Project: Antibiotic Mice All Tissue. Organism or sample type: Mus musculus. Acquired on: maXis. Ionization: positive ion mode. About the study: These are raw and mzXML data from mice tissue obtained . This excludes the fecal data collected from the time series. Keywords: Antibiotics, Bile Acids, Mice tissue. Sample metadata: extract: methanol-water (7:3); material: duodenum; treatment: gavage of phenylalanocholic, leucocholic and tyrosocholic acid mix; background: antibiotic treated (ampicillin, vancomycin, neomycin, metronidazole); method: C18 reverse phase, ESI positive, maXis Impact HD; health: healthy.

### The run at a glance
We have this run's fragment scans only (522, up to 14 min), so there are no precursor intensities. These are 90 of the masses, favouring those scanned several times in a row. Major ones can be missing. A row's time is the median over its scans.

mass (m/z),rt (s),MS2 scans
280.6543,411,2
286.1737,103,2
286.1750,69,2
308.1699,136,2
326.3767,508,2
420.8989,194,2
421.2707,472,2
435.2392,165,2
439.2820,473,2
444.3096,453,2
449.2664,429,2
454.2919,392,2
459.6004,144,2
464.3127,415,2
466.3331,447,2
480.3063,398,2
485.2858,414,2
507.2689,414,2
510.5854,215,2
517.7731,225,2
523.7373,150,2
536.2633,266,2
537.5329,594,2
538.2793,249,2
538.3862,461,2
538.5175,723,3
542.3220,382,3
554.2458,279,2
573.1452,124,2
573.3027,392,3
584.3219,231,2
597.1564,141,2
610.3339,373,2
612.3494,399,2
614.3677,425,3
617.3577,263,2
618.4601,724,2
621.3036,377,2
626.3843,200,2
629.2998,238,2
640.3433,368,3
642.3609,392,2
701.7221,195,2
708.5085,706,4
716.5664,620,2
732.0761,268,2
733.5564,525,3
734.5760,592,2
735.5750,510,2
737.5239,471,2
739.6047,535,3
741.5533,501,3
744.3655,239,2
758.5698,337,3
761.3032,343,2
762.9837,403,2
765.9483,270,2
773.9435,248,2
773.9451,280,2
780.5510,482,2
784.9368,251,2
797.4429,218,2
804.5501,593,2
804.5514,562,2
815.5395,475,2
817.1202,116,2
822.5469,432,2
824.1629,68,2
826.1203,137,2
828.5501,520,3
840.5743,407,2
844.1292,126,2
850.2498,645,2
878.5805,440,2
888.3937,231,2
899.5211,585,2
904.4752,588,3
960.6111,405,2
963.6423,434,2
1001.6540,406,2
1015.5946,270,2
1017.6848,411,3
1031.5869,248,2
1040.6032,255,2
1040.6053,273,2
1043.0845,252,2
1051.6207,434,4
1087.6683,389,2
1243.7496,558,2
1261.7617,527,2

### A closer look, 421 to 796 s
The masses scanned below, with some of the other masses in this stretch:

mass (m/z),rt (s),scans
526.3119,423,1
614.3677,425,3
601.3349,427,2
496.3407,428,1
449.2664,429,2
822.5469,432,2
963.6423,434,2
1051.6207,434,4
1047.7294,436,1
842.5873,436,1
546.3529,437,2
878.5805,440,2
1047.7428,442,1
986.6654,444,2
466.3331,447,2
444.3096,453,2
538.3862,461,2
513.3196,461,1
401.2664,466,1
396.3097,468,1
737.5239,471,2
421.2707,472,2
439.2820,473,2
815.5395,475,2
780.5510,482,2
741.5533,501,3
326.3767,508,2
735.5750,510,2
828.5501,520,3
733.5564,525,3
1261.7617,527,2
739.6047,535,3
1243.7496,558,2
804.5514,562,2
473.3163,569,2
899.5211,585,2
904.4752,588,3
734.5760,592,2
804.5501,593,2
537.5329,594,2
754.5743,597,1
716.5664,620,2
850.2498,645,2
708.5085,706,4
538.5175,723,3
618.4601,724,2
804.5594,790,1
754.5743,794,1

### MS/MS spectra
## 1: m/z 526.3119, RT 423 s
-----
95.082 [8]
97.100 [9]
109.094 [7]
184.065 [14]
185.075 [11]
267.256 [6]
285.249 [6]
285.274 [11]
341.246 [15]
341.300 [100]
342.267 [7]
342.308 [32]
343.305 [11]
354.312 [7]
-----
Likely the lipid LPS 18:0 (C24H48NO9P, [M+H]+). (p = 0.76).
Annotated peaks: m/z 97.100 C7H13+

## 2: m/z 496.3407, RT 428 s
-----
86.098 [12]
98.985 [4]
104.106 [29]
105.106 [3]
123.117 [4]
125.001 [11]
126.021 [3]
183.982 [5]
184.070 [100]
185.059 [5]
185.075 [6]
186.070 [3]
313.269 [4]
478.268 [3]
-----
Composition C24H51NO7P+; not identified further. This scan alone may not settle the call.

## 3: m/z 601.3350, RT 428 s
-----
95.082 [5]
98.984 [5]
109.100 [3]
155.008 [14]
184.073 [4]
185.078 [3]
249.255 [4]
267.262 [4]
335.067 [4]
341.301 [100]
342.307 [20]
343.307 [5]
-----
Likely the lipid LPI 18:0 (C27H53O12P, [M+H]+). (p = 0.76).
Annotated peaks: m/z 98.984 H4O4P+; m/z 341.301 C21H41O3+

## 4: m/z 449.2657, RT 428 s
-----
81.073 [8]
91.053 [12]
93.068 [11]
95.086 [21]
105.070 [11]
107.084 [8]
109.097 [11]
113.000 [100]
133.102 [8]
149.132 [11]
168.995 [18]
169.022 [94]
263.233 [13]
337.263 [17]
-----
Tentatively CCCCCC=CCC=CCCCCCCCC(=O)OCC(O)COP(=O)(O)OC or a related isomer (C22H41O7P, [M+H]+). This scan alone may not settle the call. (p = 0.54).
Annotated peaks: m/z 91.053 C7H7+; m/z 93.068 C7H9+; m/z 95.086 C7H11+; m/z 105.070 C8H9+; m/z 107.084 C8H11+; m/z 113.000 CH6O4P+; m/z 133.102 C10H13+; m/z 149.132 C11H17+

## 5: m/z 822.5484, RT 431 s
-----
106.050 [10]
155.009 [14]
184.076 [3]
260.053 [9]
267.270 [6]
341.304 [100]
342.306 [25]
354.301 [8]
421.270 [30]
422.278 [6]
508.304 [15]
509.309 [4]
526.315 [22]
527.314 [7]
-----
Best ion formula, uncertain: C42H81NO12P+. This scan alone may not settle the call. (p = 0.74).
Annotated peaks: m/z 106.050 C3H8NO3+; m/z 155.009 C3H8O5P+; m/z 267.270 C18H35O+; m/z 341.304 C21H41O3+; m/z 354.301 C21H40NO3+; m/z 508.304 C24H47NO8P+; m/z 526.315 C24H49NO9P+

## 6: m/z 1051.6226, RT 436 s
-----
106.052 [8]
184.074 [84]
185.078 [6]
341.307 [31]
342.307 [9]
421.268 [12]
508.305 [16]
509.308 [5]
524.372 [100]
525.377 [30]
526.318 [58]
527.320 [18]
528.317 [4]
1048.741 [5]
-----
Best ion formula, uncertain: C48H97N2O18P2+. Much of the strong signal is not assigned to this ion.

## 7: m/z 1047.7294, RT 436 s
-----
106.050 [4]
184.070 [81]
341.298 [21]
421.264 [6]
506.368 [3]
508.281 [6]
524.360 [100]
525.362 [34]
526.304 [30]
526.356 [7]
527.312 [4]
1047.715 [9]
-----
Composition C52H109N2O14P2+; not identified further. Much of the strong signal is not assigned to this ion.

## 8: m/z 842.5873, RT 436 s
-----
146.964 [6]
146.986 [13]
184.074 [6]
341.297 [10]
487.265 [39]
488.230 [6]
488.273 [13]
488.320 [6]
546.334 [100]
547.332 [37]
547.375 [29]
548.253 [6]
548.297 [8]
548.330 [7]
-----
Best ion formula, uncertain: C46H85NO10P+. This scan alone may not settle the call. (p = 0.75).
Annotated peaks: m/z 487.265 C21H44O10P+; m/z 546.334 C24H53NO10P+; m/z 547.375 C29H56O7P+; m/z 548.297 C26H47NO9P+; m/z 548.330 C27H51NO8P+

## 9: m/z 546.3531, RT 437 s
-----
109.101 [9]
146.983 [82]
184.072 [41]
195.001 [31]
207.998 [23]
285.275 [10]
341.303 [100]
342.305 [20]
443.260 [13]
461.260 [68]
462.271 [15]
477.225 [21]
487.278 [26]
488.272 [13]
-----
Likely the lipid LPC 18:0 (C26H54NO7P, [M+Na]+). (p = 0.74).
Annotated peaks: m/z 109.101 C8H13+; m/z 146.983 C4H4O4P+; m/z 195.001 C3H9NaO6P+; m/z 207.998 C3H8NNaO6P+; m/z 341.303 C21H41O3+; m/z 461.260 C21H43NaO7P+; m/z 487.278 C23H45NaO7P+; m/z 488.272 C22H44NNaO7P+

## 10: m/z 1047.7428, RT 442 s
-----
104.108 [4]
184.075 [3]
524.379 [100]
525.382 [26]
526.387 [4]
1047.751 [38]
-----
Best ion formula, uncertain: C52H109N2O14P2+. This scan alone may not settle the call. Much of the strong signal is not assigned to this ion.

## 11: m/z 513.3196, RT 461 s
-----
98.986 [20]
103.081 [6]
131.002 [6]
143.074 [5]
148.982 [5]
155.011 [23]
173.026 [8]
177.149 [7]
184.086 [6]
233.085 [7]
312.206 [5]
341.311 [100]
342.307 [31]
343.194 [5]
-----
Composition C24H50O9P+; not identified further. This scan alone may not settle the call.

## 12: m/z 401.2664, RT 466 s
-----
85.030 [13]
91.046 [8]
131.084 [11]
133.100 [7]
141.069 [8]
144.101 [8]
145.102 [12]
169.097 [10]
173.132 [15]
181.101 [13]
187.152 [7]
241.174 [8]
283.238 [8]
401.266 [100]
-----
Composition C23H38NaO4+; not identified further. Another ion of the same compound would help confirm this.

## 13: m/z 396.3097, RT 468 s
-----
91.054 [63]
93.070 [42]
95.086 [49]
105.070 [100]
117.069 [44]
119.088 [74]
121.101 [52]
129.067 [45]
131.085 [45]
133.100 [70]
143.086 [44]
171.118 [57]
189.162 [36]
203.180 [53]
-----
Tentatively the lipid MG 20:4 (C23H38O4, [M+NH4]+). (p = 0.56).
Annotated peaks: m/z 91.054 C7H7+; m/z 93.070 C7H9+; m/z 95.086 C7H11+; m/z 105.070 C8H9+; m/z 117.069 C9H9+; m/z 121.101 C9H13+; m/z 131.085 C10H11+; m/z 133.100 C10H13+; m/z 143.086 C11H11+; m/z 189.162 C14H21+; m/z 203.180 C15H23+

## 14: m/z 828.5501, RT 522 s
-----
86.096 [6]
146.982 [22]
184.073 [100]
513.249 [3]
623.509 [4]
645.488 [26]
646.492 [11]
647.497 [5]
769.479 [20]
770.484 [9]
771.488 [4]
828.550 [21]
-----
Best ion formula, uncertain: C46H80NNaO8P+. (p = 0.89). Class: Glycerophospholipids.
Annotated peaks: m/z 86.096 C5H12N+; m/z 769.479 C43H71NaO8P+; m/z 828.550 precursor

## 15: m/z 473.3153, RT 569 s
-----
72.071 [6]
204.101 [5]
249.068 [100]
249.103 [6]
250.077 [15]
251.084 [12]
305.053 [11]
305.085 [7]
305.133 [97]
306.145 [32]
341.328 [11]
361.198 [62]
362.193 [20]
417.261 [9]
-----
Composition C29H46O3P+; not identified further. This scan alone may not settle the call.

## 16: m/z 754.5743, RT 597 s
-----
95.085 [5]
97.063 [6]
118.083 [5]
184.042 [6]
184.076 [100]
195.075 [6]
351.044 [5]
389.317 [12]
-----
Likely formula C43H80NO7P ([M+H]+, ion C43H81NO7P+). (p = 0.80). Class: Glycerophospholipids.
Annotated peaks: m/z 95.085 C7H11+; m/z 184.076 C12H10NO+

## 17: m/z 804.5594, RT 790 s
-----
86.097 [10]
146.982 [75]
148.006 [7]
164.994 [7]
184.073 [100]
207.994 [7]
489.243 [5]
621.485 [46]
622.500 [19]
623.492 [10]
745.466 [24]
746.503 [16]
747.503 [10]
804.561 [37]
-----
Best ion formula, uncertain: C46H79NO8P+. (p = 0.59). Class: Glycerophospholipids.
Annotated peaks: m/z 86.097 C5H12N+; m/z 164.994 C4H6O5P+; m/z 184.073 C5H15NO4P+; m/z 746.503 C43H73NO7P+; m/z 804.561 precursor

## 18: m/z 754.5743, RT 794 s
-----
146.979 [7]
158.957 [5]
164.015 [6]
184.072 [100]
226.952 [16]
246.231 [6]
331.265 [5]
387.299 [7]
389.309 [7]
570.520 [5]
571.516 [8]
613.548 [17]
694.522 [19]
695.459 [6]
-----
Best ion formula, uncertain: C43H81NO7P+. (p = 0.73).
Annotated peaks: m/z 184.072 C5H15NO4P+; m/z 331.265 C22H35O2+; m/z 387.299 C22H44O3P+; m/z 694.522 C40H73NO6P+

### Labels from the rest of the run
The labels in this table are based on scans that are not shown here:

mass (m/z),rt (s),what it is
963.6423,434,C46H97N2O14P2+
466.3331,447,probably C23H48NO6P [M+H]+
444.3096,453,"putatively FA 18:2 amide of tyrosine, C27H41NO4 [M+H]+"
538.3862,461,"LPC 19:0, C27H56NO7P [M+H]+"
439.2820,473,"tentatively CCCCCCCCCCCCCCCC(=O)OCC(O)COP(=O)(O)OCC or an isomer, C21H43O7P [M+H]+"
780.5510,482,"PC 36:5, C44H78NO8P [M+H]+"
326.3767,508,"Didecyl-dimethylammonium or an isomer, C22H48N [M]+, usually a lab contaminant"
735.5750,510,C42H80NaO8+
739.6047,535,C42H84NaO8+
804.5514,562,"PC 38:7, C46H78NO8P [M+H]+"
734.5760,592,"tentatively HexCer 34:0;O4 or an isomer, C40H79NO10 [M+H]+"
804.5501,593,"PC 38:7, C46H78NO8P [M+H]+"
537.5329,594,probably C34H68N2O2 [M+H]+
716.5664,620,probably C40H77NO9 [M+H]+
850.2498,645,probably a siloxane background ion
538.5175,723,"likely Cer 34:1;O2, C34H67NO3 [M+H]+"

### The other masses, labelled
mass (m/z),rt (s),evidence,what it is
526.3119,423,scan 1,"likely LPS 18:0, C24H48NO9P [M+H]+"
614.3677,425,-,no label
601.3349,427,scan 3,"likely LPI 18:0, C27H53O12P [M+H]+"
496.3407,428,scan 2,probably C24H51NO7P+
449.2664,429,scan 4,"tentatively CCCCCC=CCC=CCCCCCCCC(=O)OCC(O)COP(=O)(O)OC or an isomer, C22H41O7P [M+H]+"
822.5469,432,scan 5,tentatively C42H81NO12P+
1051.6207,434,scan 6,tentatively C48H97N2O18P2+ (the spectrum may be mixed)
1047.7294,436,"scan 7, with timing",probably [2M+H]+ of the molecule that gives 546.3529 (likely LPC 18:0)
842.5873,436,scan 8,tentatively C46H85NO10P+
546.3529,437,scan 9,"likely LPC 18:0, C26H54NO7P [M+Na]+"
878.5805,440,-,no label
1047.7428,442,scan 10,tentatively C52H109N2O14P2+ (the spectrum may be mixed)
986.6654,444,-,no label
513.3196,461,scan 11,probably C24H50O9P+
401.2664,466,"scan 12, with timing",probably [M+Na]+ of the molecule that gives 396.3097 (tentatively MG 20:4)
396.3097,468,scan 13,"tentatively MG 20:4, C23H38O4 [M+NH4]+"
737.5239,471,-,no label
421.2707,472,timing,probably [M+H-H2O]+ of the molecule that gives 439.2820 (tentatively CCCCCCCCCCCCCCCC(=O)OCC(O)COP(=O)(O)OCC or an isomer)
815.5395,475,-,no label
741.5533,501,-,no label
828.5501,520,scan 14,tentatively C46H80NNaO8P+
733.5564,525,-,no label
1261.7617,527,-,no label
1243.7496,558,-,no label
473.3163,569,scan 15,probably C29H46O3P+
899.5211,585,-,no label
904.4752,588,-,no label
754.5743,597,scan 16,probably C43H80NO7P [M+H]+
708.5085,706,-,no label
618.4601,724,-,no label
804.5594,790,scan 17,tentatively C46H79NO8P+
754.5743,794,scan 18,tentatively C43H81NO7P+

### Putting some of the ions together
- At 437 s, 2 masses probably come from one molecule, likely LPC 18:0 (C26H54NO7P): 546.3529 [M+Na]+ and 1047.7294 [2M+H]+.
- At 468 s, 2 masses probably come from one molecule, tentatively MG 20:4 (C23H38O4): 396.3097 [M+NH4]+ and 401.2664 [M+Na]+.
- At 473 s, 2 masses probably come from one molecule, tentatively CCCCCCCCCCCCCCCC(=O)OCC(O)COP(=O)(O)OCC or an isomer (C21H43O7P): 439.2820 [M+H]+ and 421.2707 [M+H-H2O]+.